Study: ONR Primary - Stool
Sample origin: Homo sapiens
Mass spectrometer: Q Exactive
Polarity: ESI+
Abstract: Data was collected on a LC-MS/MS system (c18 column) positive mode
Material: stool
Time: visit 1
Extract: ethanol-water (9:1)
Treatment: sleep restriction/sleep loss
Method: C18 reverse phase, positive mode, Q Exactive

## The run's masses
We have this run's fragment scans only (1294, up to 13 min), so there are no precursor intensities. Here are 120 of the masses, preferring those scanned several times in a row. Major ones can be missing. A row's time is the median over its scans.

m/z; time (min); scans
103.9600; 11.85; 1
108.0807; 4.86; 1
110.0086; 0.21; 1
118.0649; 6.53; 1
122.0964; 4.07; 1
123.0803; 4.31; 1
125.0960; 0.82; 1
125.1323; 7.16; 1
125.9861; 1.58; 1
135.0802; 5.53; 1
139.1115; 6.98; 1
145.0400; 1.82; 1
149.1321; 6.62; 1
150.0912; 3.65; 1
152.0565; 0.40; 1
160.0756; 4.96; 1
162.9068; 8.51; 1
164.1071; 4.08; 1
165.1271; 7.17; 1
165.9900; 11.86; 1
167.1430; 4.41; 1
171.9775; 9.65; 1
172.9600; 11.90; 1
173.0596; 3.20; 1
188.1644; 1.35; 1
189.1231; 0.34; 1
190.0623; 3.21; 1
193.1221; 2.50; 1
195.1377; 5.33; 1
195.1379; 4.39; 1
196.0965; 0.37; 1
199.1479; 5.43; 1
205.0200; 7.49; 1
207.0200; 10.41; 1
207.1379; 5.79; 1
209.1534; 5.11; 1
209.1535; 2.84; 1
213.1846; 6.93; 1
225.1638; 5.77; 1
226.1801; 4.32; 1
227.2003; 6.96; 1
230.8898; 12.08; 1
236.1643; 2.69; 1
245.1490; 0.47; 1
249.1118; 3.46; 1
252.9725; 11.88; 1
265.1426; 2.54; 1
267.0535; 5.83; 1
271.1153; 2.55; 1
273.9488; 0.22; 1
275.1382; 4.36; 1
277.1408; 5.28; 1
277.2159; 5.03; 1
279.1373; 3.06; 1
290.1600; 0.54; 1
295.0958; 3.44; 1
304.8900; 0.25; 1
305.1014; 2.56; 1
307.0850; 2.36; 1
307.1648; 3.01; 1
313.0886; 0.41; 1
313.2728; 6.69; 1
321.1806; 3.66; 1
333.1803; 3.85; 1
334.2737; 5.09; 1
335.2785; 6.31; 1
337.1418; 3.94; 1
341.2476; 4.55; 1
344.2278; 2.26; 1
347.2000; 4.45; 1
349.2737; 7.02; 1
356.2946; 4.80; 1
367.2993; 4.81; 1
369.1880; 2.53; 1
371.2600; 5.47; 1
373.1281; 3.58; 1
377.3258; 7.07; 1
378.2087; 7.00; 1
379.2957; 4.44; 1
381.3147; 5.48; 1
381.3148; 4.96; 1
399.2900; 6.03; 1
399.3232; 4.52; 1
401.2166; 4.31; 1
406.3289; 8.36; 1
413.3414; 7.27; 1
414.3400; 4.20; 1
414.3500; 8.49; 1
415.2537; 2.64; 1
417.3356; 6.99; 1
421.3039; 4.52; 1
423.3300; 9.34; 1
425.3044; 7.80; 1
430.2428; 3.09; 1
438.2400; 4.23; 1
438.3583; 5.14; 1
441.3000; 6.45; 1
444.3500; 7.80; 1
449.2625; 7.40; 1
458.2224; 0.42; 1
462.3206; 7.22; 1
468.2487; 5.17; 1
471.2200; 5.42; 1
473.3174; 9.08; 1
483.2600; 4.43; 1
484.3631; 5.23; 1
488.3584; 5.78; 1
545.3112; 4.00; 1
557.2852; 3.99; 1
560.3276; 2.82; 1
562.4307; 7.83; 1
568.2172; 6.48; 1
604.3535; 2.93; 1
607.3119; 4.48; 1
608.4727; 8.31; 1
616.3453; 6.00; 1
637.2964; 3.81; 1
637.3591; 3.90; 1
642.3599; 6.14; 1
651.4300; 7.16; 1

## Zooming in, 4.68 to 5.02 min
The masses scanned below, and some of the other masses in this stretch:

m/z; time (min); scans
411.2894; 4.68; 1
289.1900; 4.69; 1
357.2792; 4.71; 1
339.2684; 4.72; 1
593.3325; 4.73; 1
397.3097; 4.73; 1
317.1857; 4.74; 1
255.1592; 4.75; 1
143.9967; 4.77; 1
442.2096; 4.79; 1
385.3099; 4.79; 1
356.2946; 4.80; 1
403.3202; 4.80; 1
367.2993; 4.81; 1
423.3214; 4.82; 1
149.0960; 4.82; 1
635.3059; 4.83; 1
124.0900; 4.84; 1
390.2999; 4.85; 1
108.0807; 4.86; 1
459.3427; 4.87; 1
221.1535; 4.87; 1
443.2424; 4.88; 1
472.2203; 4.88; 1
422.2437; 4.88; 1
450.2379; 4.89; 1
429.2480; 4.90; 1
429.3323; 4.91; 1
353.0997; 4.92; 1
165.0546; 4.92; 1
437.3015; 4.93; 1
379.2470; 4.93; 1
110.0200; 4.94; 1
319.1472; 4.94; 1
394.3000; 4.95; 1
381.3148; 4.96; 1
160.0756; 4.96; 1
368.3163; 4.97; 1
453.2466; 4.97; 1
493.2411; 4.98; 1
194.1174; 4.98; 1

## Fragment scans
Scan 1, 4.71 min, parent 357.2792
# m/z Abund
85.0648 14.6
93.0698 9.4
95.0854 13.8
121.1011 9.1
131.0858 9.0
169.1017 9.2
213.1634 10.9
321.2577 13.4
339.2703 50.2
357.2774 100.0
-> Tentative composition C24H37O2+. Confidence 0.83.
Peak formulas, by exact mass: 357.2774: precursor | 321.2577: C24H33+ loss of 2 H2O | 213.1634: C16H21+ | 169.1017: C13H13+ | 131.0858: C10H11+ | 121.1011: C9H13+ | 95.0854: C7H11+ | 93.0698: C7H9+ | 85.0648: C5H9O+

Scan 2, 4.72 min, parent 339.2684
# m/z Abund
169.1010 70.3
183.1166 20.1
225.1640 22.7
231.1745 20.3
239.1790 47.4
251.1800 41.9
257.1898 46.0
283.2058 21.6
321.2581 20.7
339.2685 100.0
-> Tentative composition C24H35O+. A better scan would help confirm this. Confidence 0.80.
Peak formulas, by exact mass: 339.2685: precursor | 321.2581: C24H33+ loss of H2O | 283.2058: C20H27O+ loss of C4H8 | 257.1898: C18H25O+ loss of C6H10 | 251.1800: C19H23+ loss of C5H12O | 239.1790: C18H23+ | 231.1745: C16H23O+ | 225.1640: C17H21+ | 183.1166: C14H15+ | 169.1010: C13H13+

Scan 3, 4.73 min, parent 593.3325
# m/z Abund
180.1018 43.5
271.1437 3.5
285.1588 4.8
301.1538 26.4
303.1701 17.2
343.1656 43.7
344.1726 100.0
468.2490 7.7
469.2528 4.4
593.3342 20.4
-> Ion C33H45N4O6+, likely [M+H]+ of C33H44N4O6; structure open. Confidence 0.99. Likely class: Tetrapyrroles and derivatives.
Ranked candidates for C33H44N4O6 [M+H]+: Urobilinogen, CCC1=C(C)C(Cc2[nH]c(Cc3[nH]c(CC4NC(=O)C(C)=C4CC)c(C)c3CCC(=O)O)c(CCC(=O)O)c2C)NC1=O, p=0.54 | CCC=C(C)C(Cc1[nH]c(C=C2N=C(CC3NC(=O)C(C)=C3CC)C(C)=C2CCC(=O)O)c(CCC(=O)O)c1C)NC=O, p=0.05 | not listed, p=0.41
Peak formulas, by exact mass: 593.3342: precursor | 468.2490: C26H34N3O5+ | 344.1726: C19H24N2O4+• | 343.1656: C19H23N2O4+ | 303.1701: C17H23N2O3+ | 301.1538: C17H21N2O3+ | 285.1588: C17H21N2O2+ | 180.1018: C10H14NO2+

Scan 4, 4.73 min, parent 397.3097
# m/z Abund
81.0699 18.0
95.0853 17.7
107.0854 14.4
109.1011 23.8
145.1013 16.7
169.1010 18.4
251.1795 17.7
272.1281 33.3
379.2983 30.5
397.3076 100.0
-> Low-mass fragments fit 169.1010 C13H13+, 145.1013 C11H13+, 109.1011 C8H13+, 107.0854 C8H11+, 95.0853 C7H11+, 81.0699 C6H9+.

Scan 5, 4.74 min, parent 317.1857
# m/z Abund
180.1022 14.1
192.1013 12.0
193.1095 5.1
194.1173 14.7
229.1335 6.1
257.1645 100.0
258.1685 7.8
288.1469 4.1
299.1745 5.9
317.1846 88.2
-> Ion C18H25N2O3+, likely [M+H]+ of C18H24N2O3; structure open. Confidence 0.96.
Peak formulas, by exact mass: 317.1846: precursor | 299.1745: C18H23N2O2+ loss of H2O | 257.1645: C16H21N2O+ loss of C2H4O2 | 229.1335: C14H17N2O+ loss of C4H8O2 | 194.1173: C11H16NO2+ | 192.1013: C11H14NO2+ | 180.1022: C10H14NO2+

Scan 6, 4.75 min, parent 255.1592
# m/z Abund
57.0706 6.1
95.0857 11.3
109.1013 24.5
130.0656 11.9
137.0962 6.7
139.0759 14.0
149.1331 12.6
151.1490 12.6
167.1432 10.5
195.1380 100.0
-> Ion C14H23O4+, likely [M+H]+ of C14H22O4; structure open. Confidence 0.89.
Peak formulas, by exact mass: 195.1380: C12H19O2+ loss of C2H4O2 | 167.1432: C11H19O+ loss of C3H4O3 | 151.1490: C11H19+ | 149.1331: C11H17+ | 139.0759: C8H11O2+ | 137.0962: C9H13O+ | 109.1013: C8H13+ | 95.0857: C7H11+ | 57.0706: C4H9+

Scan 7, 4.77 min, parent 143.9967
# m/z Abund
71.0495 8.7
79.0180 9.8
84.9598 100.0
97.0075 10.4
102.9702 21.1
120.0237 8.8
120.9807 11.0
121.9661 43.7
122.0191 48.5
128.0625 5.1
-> Likely inorganic or metal-containing ion. Confidence 0.80.

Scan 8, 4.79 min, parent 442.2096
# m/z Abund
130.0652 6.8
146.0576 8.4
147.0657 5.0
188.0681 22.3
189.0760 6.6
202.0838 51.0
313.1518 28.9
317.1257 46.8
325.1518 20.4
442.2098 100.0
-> Ion C25H29N3NaO3+, likely [M+Na]+ of C25H29N3O3; structure open. Confidence 0.78.
Peak formulas, by exact mass: 442.2098: precursor | 325.1518: C17H22N2NaO3+ | 317.1257: C18H18N2NaO2+ | 313.1518: C16H22N2NaO3+ | 202.0838: C10H13NNaO2+ | 189.0760: C9H12NNaO2+• | 188.0681: C9H11NNaO2+ | 146.0576: C7H9NNaO+ | 130.0652: C9H8N+

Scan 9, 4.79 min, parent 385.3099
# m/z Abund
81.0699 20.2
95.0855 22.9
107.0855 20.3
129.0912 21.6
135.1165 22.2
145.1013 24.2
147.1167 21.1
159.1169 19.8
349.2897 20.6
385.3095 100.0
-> Ion formula C26H41O2+; adduct and structure open. Confidence 1.00. Likely class: Steroids and steroid derivatives.
Peak formulas, by exact mass: 385.3095: precursor | 349.2897: C26H37+ loss of 2 H2O | 159.1169: C12H15+ | 147.1167: C11H15+ | 145.1013: C11H13+ | 135.1165: C10H15+ | 129.0912: C7H13O2+ | 107.0855: C8H11+ | 95.0855: C7H11+ | 81.0699: C6H9+

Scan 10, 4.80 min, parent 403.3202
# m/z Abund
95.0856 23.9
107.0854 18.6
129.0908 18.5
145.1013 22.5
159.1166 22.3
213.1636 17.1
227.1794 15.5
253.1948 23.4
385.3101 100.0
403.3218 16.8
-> Ion formula C26H43O3+; adduct and structure open. Confidence 1.00. Likely class: Steroids and steroid derivatives.
Peak formulas, by exact mass: 403.3218: precursor | 385.3101: C26H41O2+ loss of H2O | 227.1794: C17H23+ | 213.1636: C16H21+ | 159.1166: C12H15+ | 145.1013: C11H13+ | 129.0908: C7H13O2+ | 107.0854: C8H11+ | 95.0856: C7H11+

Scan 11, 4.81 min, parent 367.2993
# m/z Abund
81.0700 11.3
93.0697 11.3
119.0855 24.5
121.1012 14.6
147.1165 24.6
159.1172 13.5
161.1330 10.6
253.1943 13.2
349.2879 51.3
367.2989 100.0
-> Ion formula C26H39O+; adduct and structure open. Confidence 0.96.
Peak formulas, by exact mass: 367.2989: precursor | 349.2879: C26H37+ loss of H2O | 253.1943: C19H25+ | 161.1330: C12H17+ | 159.1172: C12H15+ | 147.1165: C11H15+ | 121.1012: C9H13+ | 119.0855: C9H11+ | 93.0697: C7H9+ | 81.0700: C6H9+

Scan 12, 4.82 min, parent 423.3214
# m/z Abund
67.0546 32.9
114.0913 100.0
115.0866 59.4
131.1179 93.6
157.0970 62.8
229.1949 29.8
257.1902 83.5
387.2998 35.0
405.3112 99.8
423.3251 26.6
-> Ion C24H43N2O4+, likely [M+H]+ of C24H42N2O4; structure open. Confidence 0.88.
Peak formulas, by exact mass: 423.3251: precursor | 405.3112: C24H41N2O3+ loss of H2O | 387.2998: C24H39N2O2+ loss of 2 H2O | 229.1949: C17H25+ | 157.0970: C7H13N2O2+ | 131.1179: C6H15N2O+ | 115.0866: C5H11N2O+ | 114.0913: C6H12NO+ | 67.0546: C5H7+

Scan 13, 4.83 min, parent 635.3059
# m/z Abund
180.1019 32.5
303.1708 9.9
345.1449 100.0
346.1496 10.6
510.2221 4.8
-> Ion C34H43N4O8+, likely [M+H]+ of C34H42N4O8; structure open. Confidence 0.87. Likely class: Tetrapyrroles and derivatives.
Peak formulas, by exact mass: 510.2221: C27H32N3O7+ | 345.1449: C18H21N2O5+ | 303.1708: C17H23N2O3+ | 180.1019: C10H14NO2+

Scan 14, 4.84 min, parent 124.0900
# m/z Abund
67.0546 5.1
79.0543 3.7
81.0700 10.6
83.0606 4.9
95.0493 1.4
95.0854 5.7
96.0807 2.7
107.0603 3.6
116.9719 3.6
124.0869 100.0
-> Low-mass fragments fit 95.0854 C7H11+, 95.0493 C6H7O+, 81.0700 C6H9+, 79.0543 C6H7+, 67.0546 C5H7+.

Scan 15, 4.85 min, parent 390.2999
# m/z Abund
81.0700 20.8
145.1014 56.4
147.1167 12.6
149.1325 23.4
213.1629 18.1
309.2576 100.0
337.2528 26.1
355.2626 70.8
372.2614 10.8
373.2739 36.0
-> Ion formula C24H40NO3+; adduct and structure open. Confidence 0.98. Likely class: Steroids and steroid derivatives.
Peak formulas, by exact mass: 373.2739: C24H37O3+ loss of NH3 | 355.2626: C24H35O2+ loss of H2O + NH3 | 337.2528: C24H33O+ loss of 2 H2O + NH3 | 309.2576: C23H33+ | 213.1629: C16H21+ | 149.1325: C11H17+ | 147.1167: C11H15+ | 145.1014: C11H13+ | 81.0700: C6H9+

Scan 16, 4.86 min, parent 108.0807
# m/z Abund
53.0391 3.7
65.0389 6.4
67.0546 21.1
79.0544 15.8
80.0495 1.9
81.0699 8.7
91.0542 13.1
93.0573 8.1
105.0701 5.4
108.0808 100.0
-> Ion formula C7H10N+; adduct and structure open. Confidence 1.00.
Peak formulas, by exact mass: 108.0808: precursor | 93.0573: C6H7N+• | 91.0542: C7H7+ loss of NH3 | 81.0699: C6H9+ loss of HCN | 80.0495: C5H6N+ loss of C2H4 | 79.0544: C6H7+ loss of CH3N | 67.0546: C5H7+ loss of C2H3N | 65.0389: C5H5+ loss of C2H5N | 53.0391: C4H5+ loss of C3H5N

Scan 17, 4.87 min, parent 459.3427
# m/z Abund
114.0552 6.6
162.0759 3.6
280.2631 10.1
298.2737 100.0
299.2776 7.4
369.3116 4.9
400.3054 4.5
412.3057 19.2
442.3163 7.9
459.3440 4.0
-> Tentative composition C24H47N2O6+. Confidence 0.76.
Peak formulas, by exact mass: 459.3440: precursor | 442.3163: C24H44NO6+ loss of NH3 | 412.3057: C23H42NO5+ loss of CH5NO | 400.3054: C22H42NO5+ loss of C2H5NO | 369.3116: C21H41N2O3+ loss of C3H6O3 | 298.2737: C18H36NO2+ | 280.2631: C18H34NO+ | 114.0552: C5H8NO2+

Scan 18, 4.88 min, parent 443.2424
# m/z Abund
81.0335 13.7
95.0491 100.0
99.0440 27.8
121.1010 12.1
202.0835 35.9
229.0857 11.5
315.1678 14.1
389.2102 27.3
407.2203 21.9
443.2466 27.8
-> Ion formula C26H35O6+; adduct and structure open. Confidence 1.00.
Peak formulas, by exact mass: 443.2466: precursor | 407.2203: C26H31O4+ loss of 2 H2O | 389.2102: C26H29O3+ loss of 3 H2O | 229.0857: C14H13O3+ | 121.1010: C9H13+ | 99.0440: C5H7O2+ | 95.0491: C6H7O+ | 81.0335: C5H5O+

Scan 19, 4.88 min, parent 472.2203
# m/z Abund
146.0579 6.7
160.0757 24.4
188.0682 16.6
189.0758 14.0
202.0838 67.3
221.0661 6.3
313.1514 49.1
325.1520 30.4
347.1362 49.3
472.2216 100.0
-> Tentative composition C26H31N3NaO4+. Confidence 0.67.
Peak formulas, by exact mass: 472.2216: precursor | 347.1362: C19H20N2NaO3+ | 325.1520: C17H22N2NaO3+ | 313.1514: C16H22N2NaO3+ | 202.0838: C10H13NNaO2+ | 189.0758: C9H12NNaO2+• | 188.0682: C9H11NNaO2+ | 160.0757: C10H10NO+ | 146.0579: C7H9NNaO+

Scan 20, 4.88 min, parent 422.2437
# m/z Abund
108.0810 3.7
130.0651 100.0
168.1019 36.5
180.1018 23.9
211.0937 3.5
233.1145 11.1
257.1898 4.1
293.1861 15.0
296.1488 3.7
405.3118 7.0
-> Ion C25H32N3O3+, likely [M+H]+ of C25H31N3O3; structure open. Confidence 0.87.
Peak formulas, by exact mass: 293.1861: C16H25N2O3+ | 257.1898: C18H25O+ | 180.1018: C10H14NO2+ | 168.1019: C9H14NO2+ | 130.0651: C9H8N+

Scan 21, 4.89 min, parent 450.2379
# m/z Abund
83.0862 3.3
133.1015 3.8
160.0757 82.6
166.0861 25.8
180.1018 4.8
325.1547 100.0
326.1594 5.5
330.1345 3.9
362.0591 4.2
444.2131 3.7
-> Tentative formulas, best first: C26H32N3O4+ 0.66. Top candidate: [M+H]+ of C26H31N3O4. Under C26H32N3O4+: assigned ions: 325.1547 C19H21N2O3+, 180.1018 C10H14NO2+, 166.0861 C9H12NO2+, 160.0757 C10H10NO+.

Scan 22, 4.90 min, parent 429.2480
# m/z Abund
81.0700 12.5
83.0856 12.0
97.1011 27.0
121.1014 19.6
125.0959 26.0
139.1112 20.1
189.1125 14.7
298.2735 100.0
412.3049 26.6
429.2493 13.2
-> Ion formula C22H37O8+; adduct and structure open. A better scan would help confirm this. Confidence 0.91.
Peak formulas, by exact mass: 429.2493: precursor | 189.1125: C9H17O4+ | 139.1112: C9H15O+ | 125.0959: C8H13O+ | 121.1014: C9H13+ | 97.1011: C7H13+ | 83.0856: C6H11+ | 81.0700: C6H9+

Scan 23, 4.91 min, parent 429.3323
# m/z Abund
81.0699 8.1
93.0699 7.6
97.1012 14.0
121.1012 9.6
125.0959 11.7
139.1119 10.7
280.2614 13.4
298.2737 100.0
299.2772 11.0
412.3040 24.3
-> Tentative composition C23H45N2O5+. Confidence 0.63.
Peak formulas, by exact mass: 298.2737: C18H36NO2+ | 139.1119: C9H15O+ | 125.0959: C8H13O+ | 121.1012: C9H13+ | 97.1012: C7H13+ | 93.0699: C7H9+ | 81.0699: C6H9+

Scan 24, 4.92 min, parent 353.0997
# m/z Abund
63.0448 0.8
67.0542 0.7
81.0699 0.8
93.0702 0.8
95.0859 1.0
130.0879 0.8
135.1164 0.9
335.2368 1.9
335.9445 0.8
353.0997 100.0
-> Tentative composition C18H18NaO6+. A better scan would help confirm this. Confidence 0.72.
Peak formulas, by exact mass: 353.0997: precursor | 135.1164: C10H15+ | 95.0859: C7H11+ | 93.0702: C7H9+ | 81.0699: C6H9+ | 67.0542: C5H7+ | 63.0448: C2H7O2+

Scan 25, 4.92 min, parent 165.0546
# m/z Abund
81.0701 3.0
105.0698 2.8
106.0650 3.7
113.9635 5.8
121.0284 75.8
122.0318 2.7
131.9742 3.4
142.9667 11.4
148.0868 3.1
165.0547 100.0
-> Tentative composition C9H9O3+. Confidence 0.56.
Peak formulas, by exact mass: 165.0547: precursor | 121.0284: C7H5O2+ loss of C2H4O

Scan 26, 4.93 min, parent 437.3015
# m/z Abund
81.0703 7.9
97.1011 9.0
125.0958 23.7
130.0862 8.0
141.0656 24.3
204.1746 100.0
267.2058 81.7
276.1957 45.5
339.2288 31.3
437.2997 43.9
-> Ion formula C24H41N2O5+; adduct and structure open. Confidence 0.93.
Peak formulas, by exact mass: 437.2997: precursor | 339.2288: C18H31N2O4+ loss of C6H10O | 276.1957: C17H26NO2+ | 267.2058: C15H27N2O2+ | 204.1746: C14H22N+ | 141.0656: C6H9N2O2+ | 130.0862: C6H12NO2+ | 125.0958: C8H13O+ | 97.1011: C7H13+ | 81.0703: C6H9+

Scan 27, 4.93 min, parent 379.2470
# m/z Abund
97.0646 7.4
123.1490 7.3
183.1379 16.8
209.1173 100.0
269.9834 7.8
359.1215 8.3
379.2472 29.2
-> Tentative composition C22H35O5+. Confidence 0.69.
Peak formulas, by exact mass: 379.2472: precursor | 209.1173: C12H17O3+ | 183.1379: C11H19O2+ | 97.0646: C6H9O+

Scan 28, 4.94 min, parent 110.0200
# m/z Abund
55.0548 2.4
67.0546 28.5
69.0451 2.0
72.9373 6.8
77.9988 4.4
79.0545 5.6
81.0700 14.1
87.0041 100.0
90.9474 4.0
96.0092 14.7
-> Likely inorganic or metal-containing ion. A better scan would help confirm this. Confidence 0.90.

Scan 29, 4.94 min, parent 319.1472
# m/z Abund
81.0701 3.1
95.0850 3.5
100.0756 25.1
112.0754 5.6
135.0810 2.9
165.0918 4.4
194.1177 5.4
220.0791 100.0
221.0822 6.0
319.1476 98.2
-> Tentative composition C17H23N2O2S+. Confidence 0.63.
Peak formulas, by exact mass: 319.1476: precursor | 220.0791: C12H14NOS+ loss of C5H9NO | 194.1177: C11H16NO2+ | 165.0918: C10H13O2+ | 112.0754: C6H10NO+ | 100.0756: C5H10NO+

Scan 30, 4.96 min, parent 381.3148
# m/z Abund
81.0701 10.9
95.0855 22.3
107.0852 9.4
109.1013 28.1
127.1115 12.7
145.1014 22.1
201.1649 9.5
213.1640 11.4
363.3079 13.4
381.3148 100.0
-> Ion formula C27H41O+; adduct and structure open. Confidence 1.00. Likely class: Steroids and steroid derivatives.
Peak formulas, by exact mass: 381.3148: precursor | 213.1640: C16H21+ | 145.1014: C11H13+ | 127.1115: C8H15O+ | 109.1013: C8H13+ | 107.0852: C8H11+ | 95.0855: C7H11+ | 81.0701: C6H9+

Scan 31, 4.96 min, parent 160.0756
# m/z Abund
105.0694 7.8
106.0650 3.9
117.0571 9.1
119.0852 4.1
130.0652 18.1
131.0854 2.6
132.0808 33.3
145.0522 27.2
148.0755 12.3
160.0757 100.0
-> Ion formula C10H10NO+; adduct and structure open. Confidence 1.00.
Peak formulas, by exact mass: 145.0522: C9H7NO+• | 132.0808: C9H10N+ loss of CO | 130.0652: C9H8N+ loss of CH2O | 117.0571: C8H7N+• | 106.0650: C7H8N+ loss of C3H2O | 105.0694: C8H9+ loss of C2HNO

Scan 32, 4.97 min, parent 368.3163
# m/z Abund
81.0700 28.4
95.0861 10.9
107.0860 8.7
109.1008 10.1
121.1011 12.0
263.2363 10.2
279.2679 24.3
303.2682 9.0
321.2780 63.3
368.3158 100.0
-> Tentative composition C22H42NO3+. Confidence 0.61.
Peak formulas, by exact mass: 368.3158: precursor | 321.2780: C21H37O2+ loss of CH5NO | 303.2682: C21H35O+ | 279.2679: C19H35O+ loss of C3H7NO2 | 263.2363: C18H31O+ | 121.1011: C9H13+ | 109.1008: C8H13+ | 107.0860: C8H11+ | 95.0861: C7H11+ | 81.0700: C6H9+

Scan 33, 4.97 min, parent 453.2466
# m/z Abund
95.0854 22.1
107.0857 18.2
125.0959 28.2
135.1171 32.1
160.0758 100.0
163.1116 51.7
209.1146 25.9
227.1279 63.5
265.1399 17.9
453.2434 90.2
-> Tentative composition C22H38NaO8+. Another ion of the same compound would help confirm this. Confidence 0.63.
Peak formulas, by exact mass: 453.2434: precursor | 227.1279: C12H19O4+ | 209.1146: C10H18NaO3+ | 163.1116: C11H15O+ | 135.1171: C10H15+ | 125.0959: C8H13O+ | 107.0857: C8H11+ | 95.0854: C7H11+

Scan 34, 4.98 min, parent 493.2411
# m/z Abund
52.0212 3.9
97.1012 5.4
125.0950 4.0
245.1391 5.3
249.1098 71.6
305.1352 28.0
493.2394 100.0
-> Ion C24H38NaO9+, likely [M+Na]+ of C24H38O9; structure open. Confidence 0.72.
Peak formulas, by exact mass: 493.2394: precursor | 305.1352: C15H22NaO5+ | 249.1098: C12H18NaO4+ | 245.1391: C12H21O5+ | 97.1012: C7H13+

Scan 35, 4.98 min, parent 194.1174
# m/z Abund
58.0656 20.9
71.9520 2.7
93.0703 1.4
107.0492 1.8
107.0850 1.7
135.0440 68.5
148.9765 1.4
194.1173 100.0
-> Ion C11H16NO2+, likely [M]+ of C11H16NO2; structure open. Confidence 0.88.
Ranked candidates for C11H16NO2 [M]+: (4-carboxyphenyl)methyl-trimethylazanium, C[N+](C)(C)Cc1ccc(C(=O)O)cc1, p=0.53 | (3-carboxyphenyl)methyl-trimethylazanium, C[N+](C)(C)Cc1cccc(C(=O)O)c1, p=0.06 | not listed, p=0.41
Peak formulas, by exact mass: 194.1173: precursor | 135.0440: C8H7O2+ loss of C3H9N | 58.0656: C3H8N+

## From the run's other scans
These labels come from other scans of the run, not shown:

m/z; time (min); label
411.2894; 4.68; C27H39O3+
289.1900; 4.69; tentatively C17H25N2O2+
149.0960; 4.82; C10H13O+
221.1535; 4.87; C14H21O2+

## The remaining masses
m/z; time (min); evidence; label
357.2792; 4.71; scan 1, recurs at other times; tentatively C24H37O2+ (perhaps background, or a peak's tail)
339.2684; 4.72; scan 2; tentatively C24H35O+
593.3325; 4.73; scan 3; probably C33H44N4O6 [M+H]+
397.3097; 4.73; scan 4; no label
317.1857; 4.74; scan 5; probably C18H24N2O3 [M+H]+
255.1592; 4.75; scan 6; probably C14H22O4 [M+H]+
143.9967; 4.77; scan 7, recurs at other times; probably an inorganic or metal-containing ion (perhaps background, or a peak's tail)
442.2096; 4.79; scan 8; probably C25H29N3O3 [M+Na]+
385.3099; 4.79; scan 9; C26H41O2+
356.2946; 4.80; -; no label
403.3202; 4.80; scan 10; C26H43O3+
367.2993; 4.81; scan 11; C26H39O+
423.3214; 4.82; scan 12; probably C24H42N2O4 [M+H]+
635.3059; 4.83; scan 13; probably C34H42N4O8 [M+H]+
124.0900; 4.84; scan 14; no label
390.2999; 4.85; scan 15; C24H40NO3+
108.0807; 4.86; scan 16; C7H10N+
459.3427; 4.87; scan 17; tentatively C24H47N2O6+
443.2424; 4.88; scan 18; C26H35O6+
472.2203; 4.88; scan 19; tentatively C26H31N3NaO4+
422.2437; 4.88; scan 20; probably C25H31N3O3 [M+H]+
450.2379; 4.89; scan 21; no label
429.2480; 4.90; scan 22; probably C22H37O8+
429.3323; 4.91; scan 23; tentatively C23H45N2O5+
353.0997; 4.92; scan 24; tentatively C18H18NaO6+
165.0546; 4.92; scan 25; tentatively C9H9O3+
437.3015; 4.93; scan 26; C24H41N2O5+
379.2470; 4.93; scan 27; tentatively C22H35O5+
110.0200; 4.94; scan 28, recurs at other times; probably an inorganic or metal-containing ion (perhaps background, or a peak's tail)
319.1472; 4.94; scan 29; tentatively C17H23N2O2S+
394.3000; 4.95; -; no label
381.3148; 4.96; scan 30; C27H41O+
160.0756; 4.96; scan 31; C10H10NO+
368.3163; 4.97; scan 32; tentatively C22H42NO3+
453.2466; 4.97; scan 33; tentatively C22H38NaO8+
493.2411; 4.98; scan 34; probably C24H38O9 [M+Na]+
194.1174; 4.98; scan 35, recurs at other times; probably C11H16NO2 [M]+ (perhaps background, or a peak's tail)